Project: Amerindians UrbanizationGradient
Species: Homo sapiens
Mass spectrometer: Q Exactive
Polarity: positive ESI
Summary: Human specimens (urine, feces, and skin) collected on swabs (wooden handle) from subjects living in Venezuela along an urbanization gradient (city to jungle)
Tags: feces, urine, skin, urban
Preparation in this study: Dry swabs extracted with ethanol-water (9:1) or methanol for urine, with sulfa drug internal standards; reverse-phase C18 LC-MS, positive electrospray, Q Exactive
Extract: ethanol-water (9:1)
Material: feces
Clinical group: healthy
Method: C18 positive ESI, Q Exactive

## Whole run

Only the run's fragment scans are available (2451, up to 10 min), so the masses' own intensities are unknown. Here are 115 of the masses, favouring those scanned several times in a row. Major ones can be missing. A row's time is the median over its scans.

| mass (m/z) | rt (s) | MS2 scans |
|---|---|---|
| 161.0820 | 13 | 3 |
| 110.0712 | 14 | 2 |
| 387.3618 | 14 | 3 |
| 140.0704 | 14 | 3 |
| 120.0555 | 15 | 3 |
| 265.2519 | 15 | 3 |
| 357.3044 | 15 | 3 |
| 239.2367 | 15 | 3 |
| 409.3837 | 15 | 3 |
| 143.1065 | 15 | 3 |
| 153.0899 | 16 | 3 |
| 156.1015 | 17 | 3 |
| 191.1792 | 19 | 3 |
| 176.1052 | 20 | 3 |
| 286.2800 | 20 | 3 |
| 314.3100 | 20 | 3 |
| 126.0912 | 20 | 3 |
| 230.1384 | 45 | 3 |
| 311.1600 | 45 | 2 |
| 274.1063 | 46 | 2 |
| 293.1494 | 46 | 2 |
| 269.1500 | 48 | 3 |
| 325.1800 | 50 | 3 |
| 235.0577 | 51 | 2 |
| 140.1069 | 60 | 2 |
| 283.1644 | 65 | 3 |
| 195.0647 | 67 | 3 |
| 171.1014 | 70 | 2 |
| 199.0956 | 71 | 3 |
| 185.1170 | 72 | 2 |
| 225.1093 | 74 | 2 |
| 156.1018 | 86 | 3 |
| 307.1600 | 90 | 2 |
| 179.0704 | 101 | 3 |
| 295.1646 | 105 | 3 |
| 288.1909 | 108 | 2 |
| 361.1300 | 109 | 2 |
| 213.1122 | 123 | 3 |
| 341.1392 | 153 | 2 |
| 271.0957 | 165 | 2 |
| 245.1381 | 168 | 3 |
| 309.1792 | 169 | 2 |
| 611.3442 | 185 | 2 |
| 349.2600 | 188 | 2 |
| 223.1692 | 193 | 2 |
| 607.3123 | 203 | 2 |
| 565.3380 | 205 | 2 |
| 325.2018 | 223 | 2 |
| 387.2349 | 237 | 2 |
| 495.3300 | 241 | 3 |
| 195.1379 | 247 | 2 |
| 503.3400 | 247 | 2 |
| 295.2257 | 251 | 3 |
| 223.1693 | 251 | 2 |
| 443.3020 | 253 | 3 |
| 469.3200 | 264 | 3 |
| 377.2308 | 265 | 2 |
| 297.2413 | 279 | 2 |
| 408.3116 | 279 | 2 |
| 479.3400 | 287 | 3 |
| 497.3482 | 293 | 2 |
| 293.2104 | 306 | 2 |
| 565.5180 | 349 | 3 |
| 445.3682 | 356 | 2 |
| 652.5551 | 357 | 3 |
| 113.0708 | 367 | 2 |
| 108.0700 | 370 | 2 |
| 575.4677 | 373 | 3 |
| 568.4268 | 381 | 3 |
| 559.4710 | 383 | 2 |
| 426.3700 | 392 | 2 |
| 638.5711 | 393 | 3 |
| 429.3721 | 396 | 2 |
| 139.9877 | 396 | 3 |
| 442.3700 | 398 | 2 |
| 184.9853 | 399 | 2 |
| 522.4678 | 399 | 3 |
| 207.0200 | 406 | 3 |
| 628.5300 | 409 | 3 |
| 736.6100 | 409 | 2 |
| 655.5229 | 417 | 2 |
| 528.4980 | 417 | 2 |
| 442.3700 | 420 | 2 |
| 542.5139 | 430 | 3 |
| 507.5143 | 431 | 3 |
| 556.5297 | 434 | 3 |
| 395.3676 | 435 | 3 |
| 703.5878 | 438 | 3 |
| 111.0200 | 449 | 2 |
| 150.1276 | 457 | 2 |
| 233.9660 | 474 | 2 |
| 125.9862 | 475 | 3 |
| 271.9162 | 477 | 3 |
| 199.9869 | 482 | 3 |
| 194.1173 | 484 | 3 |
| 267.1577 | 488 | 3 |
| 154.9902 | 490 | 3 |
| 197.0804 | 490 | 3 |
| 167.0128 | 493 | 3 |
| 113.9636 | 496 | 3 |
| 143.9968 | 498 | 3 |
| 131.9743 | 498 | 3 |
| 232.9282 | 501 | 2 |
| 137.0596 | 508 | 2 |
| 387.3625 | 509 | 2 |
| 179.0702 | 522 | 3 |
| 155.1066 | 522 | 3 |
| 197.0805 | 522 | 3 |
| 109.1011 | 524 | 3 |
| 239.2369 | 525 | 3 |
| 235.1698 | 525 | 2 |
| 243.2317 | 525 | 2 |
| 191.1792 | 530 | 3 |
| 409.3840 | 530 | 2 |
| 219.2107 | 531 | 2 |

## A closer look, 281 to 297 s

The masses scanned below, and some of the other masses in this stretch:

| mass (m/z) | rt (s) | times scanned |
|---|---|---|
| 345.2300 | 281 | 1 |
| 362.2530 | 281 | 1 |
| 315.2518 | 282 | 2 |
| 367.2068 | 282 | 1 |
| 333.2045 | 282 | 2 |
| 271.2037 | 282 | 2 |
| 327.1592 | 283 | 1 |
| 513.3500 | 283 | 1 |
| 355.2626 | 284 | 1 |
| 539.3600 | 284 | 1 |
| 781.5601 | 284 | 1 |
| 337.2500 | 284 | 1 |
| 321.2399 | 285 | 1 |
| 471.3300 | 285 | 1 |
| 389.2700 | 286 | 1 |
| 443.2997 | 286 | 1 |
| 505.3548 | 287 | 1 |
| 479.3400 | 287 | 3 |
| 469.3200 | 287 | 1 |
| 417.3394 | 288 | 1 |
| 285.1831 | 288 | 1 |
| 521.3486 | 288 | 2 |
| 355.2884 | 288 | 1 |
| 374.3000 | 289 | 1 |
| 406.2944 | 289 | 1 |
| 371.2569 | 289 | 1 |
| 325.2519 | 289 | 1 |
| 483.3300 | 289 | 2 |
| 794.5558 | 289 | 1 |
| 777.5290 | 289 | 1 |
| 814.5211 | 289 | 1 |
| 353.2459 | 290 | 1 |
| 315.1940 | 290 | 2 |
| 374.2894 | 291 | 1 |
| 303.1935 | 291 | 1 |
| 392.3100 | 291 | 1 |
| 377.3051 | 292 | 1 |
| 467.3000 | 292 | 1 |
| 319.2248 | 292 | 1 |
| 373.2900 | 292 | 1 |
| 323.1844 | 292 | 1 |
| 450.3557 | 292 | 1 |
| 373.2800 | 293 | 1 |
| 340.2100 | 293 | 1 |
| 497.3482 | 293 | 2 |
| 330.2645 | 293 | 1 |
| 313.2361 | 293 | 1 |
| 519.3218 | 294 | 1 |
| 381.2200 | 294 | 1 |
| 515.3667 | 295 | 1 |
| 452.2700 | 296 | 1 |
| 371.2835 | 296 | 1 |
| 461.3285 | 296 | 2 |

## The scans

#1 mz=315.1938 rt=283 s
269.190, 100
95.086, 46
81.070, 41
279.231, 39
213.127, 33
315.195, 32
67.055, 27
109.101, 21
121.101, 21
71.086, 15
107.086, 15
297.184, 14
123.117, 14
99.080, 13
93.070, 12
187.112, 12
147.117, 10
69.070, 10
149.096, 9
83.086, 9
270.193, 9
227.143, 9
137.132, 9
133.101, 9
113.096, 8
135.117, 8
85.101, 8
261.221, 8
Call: Level 4: C20H27O3+.
Annotated peaks: 67.055: C5H7+; 69.070: C5H9+; 71.086: C5H11+; 81.070: C6H9+; 83.086: C6H11+; 85.101: C6H13+; 93.070: C7H9+; 95.086: C7H11+; 99.080: C6H11O+; 107.086: C8H11+; 109.101: C8H13+; 113.096: C7H13O+; 123.117: C9H15+ loss of C11H12O3; 137.132: C10H17+ loss of C10H10O3; 147.117: C11H15+ loss of C9H12O3; 149.096: C10H13O+ loss of C10H14O2; 187.112: C13H15O+ loss of C7H12O2; 213.127: C15H17O+ loss of C5H10O2; 227.143: C16H19O+ loss of C4H8O2; 269.190: C19H25O+ loss of CH2O2; 297.184: C20H25O2+ loss of H2O; 315.195: C20H27O3+ (precursor)

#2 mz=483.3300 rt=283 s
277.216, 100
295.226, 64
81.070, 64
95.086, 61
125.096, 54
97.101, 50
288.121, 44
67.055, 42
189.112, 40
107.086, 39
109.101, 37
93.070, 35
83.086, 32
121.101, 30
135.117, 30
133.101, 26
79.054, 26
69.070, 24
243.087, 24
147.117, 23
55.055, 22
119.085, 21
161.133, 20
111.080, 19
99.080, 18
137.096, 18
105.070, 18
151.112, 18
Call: Small ions: 161.133 C12H17+, 147.117 C11H15+, 119.085 C9H11+, 109.101 C8H13+, 107.086 C8H11+, 105.070 C8H9+, 97.101 C7H13+, 95.086 C7H11+, 93.070 C7H9+, 83.086 C6H11+, 81.070 C6H9+, 79.054 C6H7+, 69.070 C5H9+, 67.055 C5H7+, 55.055 C4H7+. Formula candidates: C27H47O7+, score 0.48. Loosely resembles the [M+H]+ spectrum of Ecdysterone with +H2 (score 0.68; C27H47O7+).

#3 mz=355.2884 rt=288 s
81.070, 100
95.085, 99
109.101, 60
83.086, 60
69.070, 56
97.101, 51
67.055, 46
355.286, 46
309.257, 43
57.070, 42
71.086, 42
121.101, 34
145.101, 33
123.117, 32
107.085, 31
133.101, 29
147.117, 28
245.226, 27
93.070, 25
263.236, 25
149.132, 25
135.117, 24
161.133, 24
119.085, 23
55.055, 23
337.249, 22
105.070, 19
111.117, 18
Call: Small ions: 149.132 C11H17+, 147.117 C11H15+, 145.101 C11H13+, 123.117 C9H15+, 119.085 C9H11+, 111.117 C8H15+, 109.101 C8H13+, 107.085 C8H11+, 105.070 C8H9+, 97.101 C7H13+, 95.085 C7H11+, 93.070 C7H9+, 83.086 C6H11+, 81.070 C6H9+, 71.086 C5H11+, 69.070 C5H9+, 67.055 C5H7+, 57.070 C4H9+, 55.055 C4H7+.

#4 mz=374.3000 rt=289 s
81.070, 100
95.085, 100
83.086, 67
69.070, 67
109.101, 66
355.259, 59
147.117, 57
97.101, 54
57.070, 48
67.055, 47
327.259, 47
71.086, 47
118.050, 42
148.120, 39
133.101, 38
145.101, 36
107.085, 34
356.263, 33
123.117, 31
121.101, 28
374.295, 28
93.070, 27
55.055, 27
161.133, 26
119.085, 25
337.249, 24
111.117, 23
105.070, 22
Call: Small ions: 161.133 C12H17+, 147.117 C11H15+, 145.101 C11H13+, 123.117 C9H15+, 119.085 C9H11+, 118.050 C4H8NO3+, 111.117 C8H15+, 109.101 C8H13+, 107.085 C8H11+, 105.070 C8H9+, 97.101 C7H13+, 95.085 C7H11+, 93.070 C7H9+, 83.086 C6H11+, 81.070 C6H9+, 71.086 C5H11+, 69.070 C5H9+, 67.055 C5H7+, 57.070 C4H9+, 55.055 C4H7+.

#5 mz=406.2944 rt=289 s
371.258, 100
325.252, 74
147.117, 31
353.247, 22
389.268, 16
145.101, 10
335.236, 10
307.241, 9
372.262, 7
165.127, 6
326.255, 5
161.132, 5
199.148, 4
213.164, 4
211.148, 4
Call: Composition C24H40NO4+; not identified further. (p = 1.00).
Annotated peaks: 145.101: C11H13+; 147.117: C11H15+; 161.132: C12H17+; 165.127: C11H17O+; 199.148: C15H19+; 213.164: C16H21+ loss of C8H19NO4; 307.241: C23H31+; 325.252: C23H33O+; 335.236: C24H31O+; 353.247: C24H33O2+ loss of 2 H2O + NH3; 371.258: C24H35O3+ loss of H2O + NH3; 389.268: C24H37O4+ loss of NH3

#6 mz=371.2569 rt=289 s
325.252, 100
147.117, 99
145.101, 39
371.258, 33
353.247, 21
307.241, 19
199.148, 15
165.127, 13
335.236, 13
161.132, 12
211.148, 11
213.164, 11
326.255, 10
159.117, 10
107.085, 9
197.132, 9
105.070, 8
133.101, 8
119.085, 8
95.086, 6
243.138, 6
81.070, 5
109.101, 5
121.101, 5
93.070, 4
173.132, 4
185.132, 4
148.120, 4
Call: Composition C24H35O3+; not identified further. (p = 1.00). Likely class: Steroids and steroid derivatives.
Annotated peaks: 81.070: C6H9+; 93.070: C7H9+; 95.086: C7H11+; 105.070: C8H9+; 107.085: C8H11+; 109.101: C8H13+; 119.085: C9H11+; 145.101: C11H13+; 147.117: C11H15+; 159.117: C12H15+; 161.132: C12H17+; 165.127: C11H17O+; 173.132: C13H17+ loss of C11H18O3; 185.132: C14H17+ loss of C10H18O3; 197.132: C15H17+ loss of C9H18O3; 199.148: C15H19+ loss of C9H16O3; 211.148: C16H19+ loss of C8H16O3; 213.164: C16H21+ loss of C8H14O3; 243.138: C16H19O2+ loss of C8H16O; 307.241: C23H31+ loss of CH2O2 + H2O; 325.252: C23H33O+ loss of CH2O2; 335.236: C24H31O+ loss of 2 H2O; 353.247: C24H33O2+ loss of H2O; 371.258: C24H35O3+ (precursor)

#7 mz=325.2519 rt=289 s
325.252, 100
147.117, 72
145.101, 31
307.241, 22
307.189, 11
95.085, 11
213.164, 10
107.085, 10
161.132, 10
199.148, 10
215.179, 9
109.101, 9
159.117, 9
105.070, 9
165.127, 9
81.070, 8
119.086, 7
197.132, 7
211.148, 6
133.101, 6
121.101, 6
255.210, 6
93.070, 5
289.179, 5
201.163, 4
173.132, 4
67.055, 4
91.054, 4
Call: Composition C23H33O+; not identified further. (p = 0.99).
Annotated peaks: 67.055: C5H7+; 81.070: C6H9+; 91.054: C7H7+; 93.070: C7H9+; 95.085: C7H11+; 105.070: C8H9+; 107.085: C8H11+; 109.101: C8H13+; 119.086: C9H11+; 145.101: C11H13+ loss of C12H20O; 147.117: C11H15+ loss of C12H18O; 159.117: C12H15+ loss of C11H18O; 161.132: C12H17+ loss of C11H16O; 165.127: C11H17O+ loss of C12H16; 173.132: C13H17+ loss of C10H16O; 197.132: C15H17+ loss of C8H16O; 199.148: C15H19+ loss of C8H14O; 201.163: C15H21+ loss of C8H12O; 211.148: C16H19+ loss of C7H14O; 213.164: C16H21+ loss of C7H12O; 215.179: C16H23+ loss of C7H10O; 255.210: C19H27+ loss of C4H6O; 307.241: C23H31+ loss of H2O; 325.252: C23H33O+ (precursor)

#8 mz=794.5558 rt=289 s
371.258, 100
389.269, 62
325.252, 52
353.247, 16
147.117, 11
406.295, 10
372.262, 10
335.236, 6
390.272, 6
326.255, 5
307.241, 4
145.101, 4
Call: Likely formula C24H36O4 ([2M+NH4]+, ion C48H76NO8+). This ion alone may not settle the call. (p = 0.77).
Annotated peaks: 147.117: C11H15+; 307.241: C23H31+; 325.252: C23H33O+; 335.236: C24H31O+; 353.247: C24H33O2+; 371.258: C24H35O3+; 389.269: C24H37O4+; 406.295: C24H40NO4+

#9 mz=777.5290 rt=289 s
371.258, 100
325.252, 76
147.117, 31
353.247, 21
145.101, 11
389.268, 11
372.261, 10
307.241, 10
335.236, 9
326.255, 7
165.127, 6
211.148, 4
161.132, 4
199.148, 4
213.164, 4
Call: Appears at about the same time as scan 8, and the two masses fit one molecule, C24H36O4, as [2M+NH4]+ there and [2M+H]+ here. So this ion is probably C48H73O8+.
Annotated peaks: 145.101: C11H13+; 147.117: C11H15+; 161.132: C12H17+; 165.127: C11H17O+; 199.148: C15H19+; 211.148: C16H19+; 307.241: C23H31+; 325.252: C23H33O+; 335.236: C24H31O+; 353.247: C24H33O2+; 371.258: C24H35O3+; 389.268: C24H37O4+

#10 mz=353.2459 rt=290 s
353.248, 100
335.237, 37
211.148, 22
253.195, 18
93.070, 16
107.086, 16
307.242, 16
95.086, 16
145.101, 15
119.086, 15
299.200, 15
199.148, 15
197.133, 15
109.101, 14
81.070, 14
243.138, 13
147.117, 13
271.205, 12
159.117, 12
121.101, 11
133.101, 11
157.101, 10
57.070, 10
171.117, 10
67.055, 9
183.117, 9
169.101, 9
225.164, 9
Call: Composition C24H33O2+; not identified further. May be an in-source fragment. (p = 1.00).
Annotated peaks: 57.070: C4H9+; 67.055: C5H7+; 81.070: C6H9+; 93.070: C7H9+; 95.086: C7H11+; 107.086: C8H11+; 109.101: C8H13+; 119.086: C9H11+; 145.101: C11H13+; 147.117: C11H15+; 157.101: C12H13+ loss of C12H20O2; 159.117: C12H15+ loss of C12H18O2; 169.101: C13H13+ loss of C11H20O2; 171.117: C13H15+ loss of C11H18O2; 183.117: C14H15+ loss of C10H18O2; 197.133: C15H17+ loss of C9H16O2; 199.148: C15H19+ loss of C9H14O2; 211.148: C16H19+ loss of C8H14O2; 225.164: C17H21+ loss of C7H12O2; 243.138: C16H19O2+ loss of C8H14; 253.195: C19H25+ loss of C5H8O2; 271.205: C19H27O+ loss of C5H6O; 299.200: C20H27O2+ loss of C4H6; 307.242: C23H31+ loss of CH2O2; 335.237: C24H31O+ loss of H2O; 353.248: C24H33O2+ (precursor)

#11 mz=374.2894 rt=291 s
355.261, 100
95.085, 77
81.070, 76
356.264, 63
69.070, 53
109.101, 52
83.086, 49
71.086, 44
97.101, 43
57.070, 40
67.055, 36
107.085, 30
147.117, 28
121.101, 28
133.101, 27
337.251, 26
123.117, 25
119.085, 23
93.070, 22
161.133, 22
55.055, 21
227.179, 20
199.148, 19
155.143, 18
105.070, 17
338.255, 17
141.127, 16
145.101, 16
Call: Composition C20H40NO5+; not identified further. This scan alone may not settle the call. (p = 0.95).
Annotated peaks: 55.055: C4H7+; 57.070: C4H9+; 67.055: C5H7+; 69.070: C5H9+; 71.086: C5H11+; 81.070: C6H9+; 83.086: C6H11+; 93.070: C7H9+; 95.085: C7H11+; 97.101: C7H13+; 105.070: C8H9+; 107.085: C8H11+; 109.101: C8H13+; 119.085: C9H11+; 123.117: C9H15+; 141.127: C9H17O+; 145.101: C11H13+; 147.117: C11H15+; 155.143: C10H19O+; 161.133: C12H17+; 199.148: C15H19+; 227.179: C17H23+

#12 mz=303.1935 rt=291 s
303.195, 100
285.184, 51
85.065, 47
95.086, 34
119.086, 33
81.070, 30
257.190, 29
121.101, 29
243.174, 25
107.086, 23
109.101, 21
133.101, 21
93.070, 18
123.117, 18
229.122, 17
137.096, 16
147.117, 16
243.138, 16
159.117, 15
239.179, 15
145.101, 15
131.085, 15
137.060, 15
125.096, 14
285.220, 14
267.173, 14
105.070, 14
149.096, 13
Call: Level 3: related to the [M+H]+ ion of 3,8,12,16-tetramethyl-7,18-dioxatricyclo[13.3.0.06,8]octadeca-2,11,15-trien-17-one, CC1=CCCC2(C)OC2CCC(C)=CC2OC(=O)C(C)=C2CC1, with -CH2 (-14.0157 Da). So [M+H]+ of C19H26O3. Treat the relationship as a lead only.
Annotated peaks: 81.070: C6H9+; 85.065: C5H9O+; 93.070: C7H9+; 95.086: C7H11+; 105.070: C8H9+ loss of C11H18O3; 107.086: C8H11+ loss of C11H16O3; 109.101: C8H13+ loss of C11H14O3; 119.086: C9H11+ loss of C10H16O3; 131.085: C10H11+ loss of C9H16O3; 137.096: C9H13O+ loss of C10H14O2; 145.101: C11H13+ loss of C8H14O3; 147.117: C11H15+ loss of C8H12O3; 149.096: C10H13O+ loss of C9H14O2; 159.117: C12H15+ loss of C7H12O3; 239.179: C18H23+ loss of CH2O2 + H2O; 243.174: C17H23O+ loss of C2H4O2; 257.190: C18H25O+ loss of CH2O2; 267.173: C19H23O+ loss of 2 H2O; 285.184: C19H25O2+ loss of H2O; 303.195: C19H27O3+ (precursor)

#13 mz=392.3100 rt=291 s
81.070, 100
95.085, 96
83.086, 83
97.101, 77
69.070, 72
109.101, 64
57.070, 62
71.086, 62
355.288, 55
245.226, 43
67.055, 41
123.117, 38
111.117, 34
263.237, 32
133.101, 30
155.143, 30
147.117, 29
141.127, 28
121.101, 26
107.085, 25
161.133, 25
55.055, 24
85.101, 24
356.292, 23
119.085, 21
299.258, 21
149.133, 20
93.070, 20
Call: Small ions: 161.133 C12H17+, 149.133 C11H17+, 147.117 C11H15+, 123.117 C9H15+, 119.085 C9H11+, 111.117 C8H15+, 109.101 C8H13+, 107.085 C8H11+, 97.101 C7H13+, 95.085 C7H11+, 93.070 C7H9+, 85.101 C6H13+, 83.086 C6H11+, 81.070 C6H9+, 71.086 C5H11+, 69.070 C5H9+, 67.055 C5H7+, 57.070 C4H9+, 55.055 C4H7+. Formula candidates: C19H42N3O5+, score 0.09.

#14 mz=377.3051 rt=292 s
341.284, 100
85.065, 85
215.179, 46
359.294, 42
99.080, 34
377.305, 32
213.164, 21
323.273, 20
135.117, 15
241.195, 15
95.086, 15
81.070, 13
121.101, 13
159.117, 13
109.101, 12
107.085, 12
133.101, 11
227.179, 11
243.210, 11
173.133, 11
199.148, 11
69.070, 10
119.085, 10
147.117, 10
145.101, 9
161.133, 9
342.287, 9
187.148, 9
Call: Composition C24H41O3+; not identified further. (p = 1.00). Likely class: Steroids and steroid derivatives.
Annotated peaks: 69.070: C5H9+; 81.070: C6H9+; 85.065: C5H9O+; 95.086: C7H11+; 99.080: C6H11O+; 107.085: C8H11+; 109.101: C8H13+; 119.085: C9H11+; 145.101: C11H13+; 147.117: C11H15+; 159.117: C12H15+; 161.133: C12H17+; 173.133: C13H17+; 187.148: C14H19+ loss of C10H22O3; 199.148: C15H19+; 215.179: C16H23+ loss of C8H18O3; 243.210: C18H27+ loss of C6H14O3; 323.273: C24H35+ loss of 3 H2O; 341.284: C24H37O+ loss of 2 H2O; 359.294: C24H39O2+ loss of H2O; 377.305: C24H41O3+ (precursor)

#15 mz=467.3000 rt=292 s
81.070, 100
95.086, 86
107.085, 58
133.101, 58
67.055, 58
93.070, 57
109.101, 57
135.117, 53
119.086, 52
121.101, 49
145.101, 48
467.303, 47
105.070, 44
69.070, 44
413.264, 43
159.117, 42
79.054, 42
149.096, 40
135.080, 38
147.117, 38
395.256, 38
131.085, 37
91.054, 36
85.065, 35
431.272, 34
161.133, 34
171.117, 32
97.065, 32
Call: Small ions: 171.117 C13H15+, 161.133 C12H17+, 159.117 C12H15+, 147.117 C11H15+, 145.101 C11H13+, 131.085 C10H11+, 119.086 C9H11+, 109.101 C8H13+, 107.085 C8H11+, 105.070 C8H9+, 95.086 C7H11+, 93.070 C7H9+, 91.054 C7H7+, 81.070 C6H9+, 79.054 C6H7+, 69.070 C5H9+, 67.055 C5H7+.

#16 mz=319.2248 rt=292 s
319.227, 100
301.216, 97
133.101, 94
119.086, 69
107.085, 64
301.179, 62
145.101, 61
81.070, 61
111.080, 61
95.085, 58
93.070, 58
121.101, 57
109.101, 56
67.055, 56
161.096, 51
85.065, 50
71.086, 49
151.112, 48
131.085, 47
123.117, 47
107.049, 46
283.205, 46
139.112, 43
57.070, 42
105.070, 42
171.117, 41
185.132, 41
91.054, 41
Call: Ion formula probably C20H31O3+. (p = 0.84).
Annotated peaks: 57.070: C4H9+; 67.055: C5H7+; 71.086: C5H11+; 81.070: C6H9+; 85.065: C5H9O+; 91.054: C7H7+; 93.070: C7H9+; 95.085: C7H11+; 105.070: C8H9+; 107.049: C7H7O+; 107.085: C8H11+; 109.101: C8H13+; 111.080: C7H11O+; 119.086: C9H11+; 123.117: C9H15+ loss of C11H16O3; 131.085: C10H11+ loss of C10H20O3; 139.112: C9H15O+ loss of C11H16O2; 145.101: C11H13+ loss of C9H18O3; 151.112: C10H15O+ loss of C10H16O2; 161.096: C11H13O+ loss of C9H18O2; 171.117: C13H15+ loss of C7H16O3; 185.132: C14H17+ loss of C6H14O3; 283.205: C20H27O+ loss of 2 H2O; 301.216: C20H29O2+ loss of H2O; 319.227: C20H31O3+ (precursor)

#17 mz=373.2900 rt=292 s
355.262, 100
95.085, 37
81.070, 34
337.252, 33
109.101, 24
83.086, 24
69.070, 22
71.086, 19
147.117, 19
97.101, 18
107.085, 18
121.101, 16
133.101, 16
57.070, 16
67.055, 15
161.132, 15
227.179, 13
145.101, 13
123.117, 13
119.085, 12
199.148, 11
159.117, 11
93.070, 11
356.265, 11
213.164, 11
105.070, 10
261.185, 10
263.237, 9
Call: Small ions: 161.132 C12H17+, 159.117 C12H15+, 147.117 C11H15+, 145.101 C11H13+, 123.117 C9H15+, 119.085 C9H11+, 109.101 C8H13+, 107.085 C8H11+, 105.070 C8H9+, 97.101 C7H13+, 95.085 C7H11+, 93.070 C7H9+, 83.086 C6H11+, 81.070 C6H9+, 71.086 C5H11+, 69.070 C5H9+, 67.055 C5H7+, 57.070 C4H9+.

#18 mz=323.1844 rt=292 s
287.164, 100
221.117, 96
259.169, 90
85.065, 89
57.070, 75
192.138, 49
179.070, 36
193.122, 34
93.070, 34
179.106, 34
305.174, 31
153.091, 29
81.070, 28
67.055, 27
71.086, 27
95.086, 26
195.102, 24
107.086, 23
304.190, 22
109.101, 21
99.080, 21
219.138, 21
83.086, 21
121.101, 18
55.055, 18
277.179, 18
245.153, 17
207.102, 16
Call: Ion formula probably C16H28NaO5+. This ion alone may not settle the call. (p = 0.59).
Annotated peaks: 55.055: C4H7+; 57.070: C4H9+; 67.055: C5H7+; 71.086: C5H11+; 81.070: C6H9+; 83.086: C6H11+; 85.065: C5H9O+; 93.070: C7H9+; 95.086: C7H11+; 99.080: C6H11O+; 107.086: C8H11+; 109.101: C8H13+; 153.091: C9H13O2+ loss of C7H15NaO3; 179.106: C11H15O2+; 193.122: C12H17O2+; 195.102: C11H15O3+; 219.138: C14H19O2+; 221.117: C13H17O3+; 245.153: C16H21O2+; 259.169: C15H24NaO2+ loss of CH2O2 + H2O; 277.179: C15H26NaO3+ loss of CH2O2; 305.174: C16H26NaO4+ loss of H2O

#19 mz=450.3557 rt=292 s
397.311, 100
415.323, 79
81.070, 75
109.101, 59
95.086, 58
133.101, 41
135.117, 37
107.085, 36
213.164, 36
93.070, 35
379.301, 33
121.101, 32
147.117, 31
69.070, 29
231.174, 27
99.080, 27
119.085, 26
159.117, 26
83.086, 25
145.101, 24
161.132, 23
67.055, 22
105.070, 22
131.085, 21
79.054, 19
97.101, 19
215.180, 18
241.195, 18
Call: Ion formula probably C27H48NO4+. (p = 0.50).
Annotated peaks: 67.055: C5H7+; 69.070: C5H9+; 79.054: C6H7+; 81.070: C6H9+; 83.086: C6H11+; 93.070: C7H9+; 95.086: C7H11+; 97.101: C7H13+; 99.080: C6H11O+; 105.070: C8H9+; 107.085: C8H11+; 109.101: C8H13+; 119.085: C9H11+; 131.085: C10H11+; 145.101: C11H13+; 147.117: C11H15+; 159.117: C12H15+; 161.132: C12H17+; 213.164: C16H21+; 215.180: C16H23+; 231.174: C16H23O+; 241.195: C18H25+; 379.301: C27H39O+; 397.311: C27H41O2+ loss of 2 H2O + NH3; 415.323: C27H43O3+ loss of H2O + NH3

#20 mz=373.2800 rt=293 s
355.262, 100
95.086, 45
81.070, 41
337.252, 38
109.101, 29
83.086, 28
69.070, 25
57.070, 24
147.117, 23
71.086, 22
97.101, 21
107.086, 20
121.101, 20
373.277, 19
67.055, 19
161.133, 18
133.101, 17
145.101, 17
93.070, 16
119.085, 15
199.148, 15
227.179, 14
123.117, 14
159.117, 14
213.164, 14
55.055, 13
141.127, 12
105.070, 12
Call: Small ions: 161.133 C12H17+, 159.117 C12H15+, 147.117 C11H15+, 145.101 C11H13+, 123.117 C9H15+, 119.085 C9H11+, 109.101 C8H13+, 107.086 C8H11+, 105.070 C8H9+, 97.101 C7H13+, 95.086 C7H11+, 93.070 C7H9+, 83.086 C6H11+, 81.070 C6H9+, 71.086 C5H11+, 69.070 C5H9+, 67.055 C5H7+, 57.070 C4H9+, 55.055 C4H7+.

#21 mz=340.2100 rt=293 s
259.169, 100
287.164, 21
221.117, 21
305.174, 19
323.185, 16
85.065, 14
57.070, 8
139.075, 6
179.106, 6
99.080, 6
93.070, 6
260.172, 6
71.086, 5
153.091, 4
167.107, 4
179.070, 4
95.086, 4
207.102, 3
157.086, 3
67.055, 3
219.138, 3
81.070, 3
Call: Likely formula C18H26O5 ([M+NH4]+, ion C18H30NO5+). (p = 0.95).
Annotated peaks: 57.070: C4H9+; 71.086: C5H11+; 85.065: C5H9O+; 93.070: C7H9+; 99.080: C6H11O+; 139.075: C8H11O2+; 153.091: C9H13O2+ loss of C9H17NO3; 167.107: C10H15O2+ loss of C8H15NO3; 179.106: C11H15O2+ loss of C7H15NO3; 221.117: C13H17O3+ loss of C5H13NO2; 259.169: C17H23O2+; 287.164: C18H23O3+ loss of 2 H2O + NH3; 305.174: C18H25O4+ loss of H2O + NH3; 323.185: C18H27O5+ loss of NH3

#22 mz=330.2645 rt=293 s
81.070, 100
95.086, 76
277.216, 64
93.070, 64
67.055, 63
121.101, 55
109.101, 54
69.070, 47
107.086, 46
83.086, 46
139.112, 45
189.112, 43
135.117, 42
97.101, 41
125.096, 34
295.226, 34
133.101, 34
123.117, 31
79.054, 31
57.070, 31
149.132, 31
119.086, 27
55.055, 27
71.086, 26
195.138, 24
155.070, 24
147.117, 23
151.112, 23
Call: Likely formula C18H32O4 ([M+NH4]+, ion C18H36NO4+). (p = 0.92).
Annotated peaks: 55.055: C4H7+; 57.070: C4H9+; 67.055: C5H7+; 69.070: C5H9+; 71.086: C5H11+; 79.054: C6H7+; 81.070: C6H9+; 83.086: C6H11+; 93.070: C7H9+; 95.086: C7H11+; 97.101: C7H13+; 107.086: C8H11+; 109.101: C8H13+; 119.086: C9H11+; 123.117: C9H15+; 125.096: C8H13O+; 139.112: C9H15O+ loss of C9H21NO3; 147.117: C11H15+; 149.132: C11H17+; 151.112: C10H15O+; 155.070: C8H11O3+; 189.112: C9H17O4+ loss of C9H19N; 277.216: C18H29O2+ loss of 2 H2O + NH3; 295.226: C18H31O3+ loss of H2O + NH3

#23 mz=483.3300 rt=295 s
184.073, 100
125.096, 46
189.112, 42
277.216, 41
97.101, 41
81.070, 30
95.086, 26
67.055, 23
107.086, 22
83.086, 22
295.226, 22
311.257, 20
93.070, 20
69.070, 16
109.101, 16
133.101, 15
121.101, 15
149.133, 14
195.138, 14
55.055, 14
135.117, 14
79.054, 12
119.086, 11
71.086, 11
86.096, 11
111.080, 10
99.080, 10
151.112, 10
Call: Small ions: 149.133 C11H17+, 119.086 C9H11+, 109.101 C8H13+, 107.086 C8H11+, 97.101 C7H13+, 95.086 C7H11+, 93.070 C7H9+, 86.096 C5H12N+, 83.086 C6H11+, 81.070 C6H9+, 79.054 C6H7+, 71.086 C5H11+, 69.070 C5H9+, 67.055 C5H7+, 55.055 C4H7+.

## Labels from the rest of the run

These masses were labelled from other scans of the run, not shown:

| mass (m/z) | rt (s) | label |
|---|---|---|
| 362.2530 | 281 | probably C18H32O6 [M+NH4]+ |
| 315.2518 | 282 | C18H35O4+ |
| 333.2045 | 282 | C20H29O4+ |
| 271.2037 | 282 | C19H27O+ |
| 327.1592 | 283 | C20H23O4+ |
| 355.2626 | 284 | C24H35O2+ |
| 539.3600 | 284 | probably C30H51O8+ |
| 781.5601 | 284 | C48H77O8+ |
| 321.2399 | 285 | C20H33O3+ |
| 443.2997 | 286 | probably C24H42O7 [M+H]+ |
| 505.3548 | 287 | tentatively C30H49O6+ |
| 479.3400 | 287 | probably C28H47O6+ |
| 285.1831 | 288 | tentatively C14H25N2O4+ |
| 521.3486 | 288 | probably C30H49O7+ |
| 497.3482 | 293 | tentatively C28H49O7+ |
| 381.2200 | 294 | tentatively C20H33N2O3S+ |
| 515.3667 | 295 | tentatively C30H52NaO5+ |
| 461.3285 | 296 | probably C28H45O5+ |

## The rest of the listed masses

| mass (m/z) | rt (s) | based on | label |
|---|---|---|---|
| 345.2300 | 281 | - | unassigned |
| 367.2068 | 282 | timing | probably [M+Na]+ of the molecule that gives 362.2530 (C18H32O6) |
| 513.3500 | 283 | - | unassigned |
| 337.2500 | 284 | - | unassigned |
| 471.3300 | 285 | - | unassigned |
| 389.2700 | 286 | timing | probably [M+H]+ of the molecule that gives 794.5558 (C24H36O4) |
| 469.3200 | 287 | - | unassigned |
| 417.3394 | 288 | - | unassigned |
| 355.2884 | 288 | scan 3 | unassigned |
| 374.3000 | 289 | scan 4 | unassigned |
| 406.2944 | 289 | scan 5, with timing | probably [M+NH4]+ of the molecule that gives 794.5558 (C24H36O4) |
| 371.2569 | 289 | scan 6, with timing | probably [M+H-H2O]+ of the molecule that gives 794.5558 (C24H36O4) |
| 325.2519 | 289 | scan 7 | C23H33O+ |
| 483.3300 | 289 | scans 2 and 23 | unassigned |
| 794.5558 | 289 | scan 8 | probably C24H36O4 [2M+NH4]+ |
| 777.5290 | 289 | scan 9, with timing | probably [2M+H]+ of the molecule that gives 794.5558 (C24H36O4) |
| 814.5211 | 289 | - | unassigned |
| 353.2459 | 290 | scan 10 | C24H33O2+ |
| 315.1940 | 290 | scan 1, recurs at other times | C20H27O3+ (perhaps background, or a peak's tail) |
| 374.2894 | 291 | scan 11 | probably C20H40NO5+ |
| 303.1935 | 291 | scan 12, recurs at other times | probably C19H26O3 [M+H]+ (perhaps background, or a peak's tail) |
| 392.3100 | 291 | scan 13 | unassigned |
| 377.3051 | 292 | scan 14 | C24H41O3+ |
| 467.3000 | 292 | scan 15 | unassigned |
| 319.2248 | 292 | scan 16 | tentatively C20H31O3+ |
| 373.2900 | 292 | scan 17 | unassigned |
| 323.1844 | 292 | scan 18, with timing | tentatively C16H28NaO5+, though it may just be [M+H]+ of the molecule that gives 340.2100 (C18H26O5) |
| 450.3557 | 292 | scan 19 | tentatively C27H48NO4+ |
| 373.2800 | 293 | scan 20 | unassigned |
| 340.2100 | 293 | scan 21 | probably C18H26O5 [M+NH4]+ |
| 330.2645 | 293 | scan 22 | probably C18H32O4 [M+NH4]+ |
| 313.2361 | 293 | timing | probably [M+H]+ of the molecule that gives 330.2645 (C18H32O4) |
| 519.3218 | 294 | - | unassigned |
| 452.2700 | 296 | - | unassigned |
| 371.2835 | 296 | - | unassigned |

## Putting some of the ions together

- At 281 s, 2 masses probably come from one molecule, C18H32O6: 362.2530 [M+NH4]+ and 367.2068 [M+Na]+.
- At 289 s, 5 masses probably come from one molecule, C24H36O4: 794.5558 [2M+NH4]+, 389.2700 [M+H]+, 406.2944 [M+NH4]+, 371.2569 [M+H-H2O]+ and 777.5290 [2M+H]+.
- At 293 s, 2 masses probably come from one molecule, C18H32O4: 330.2645 [M+NH4]+ and 313.2361 [M+H]+.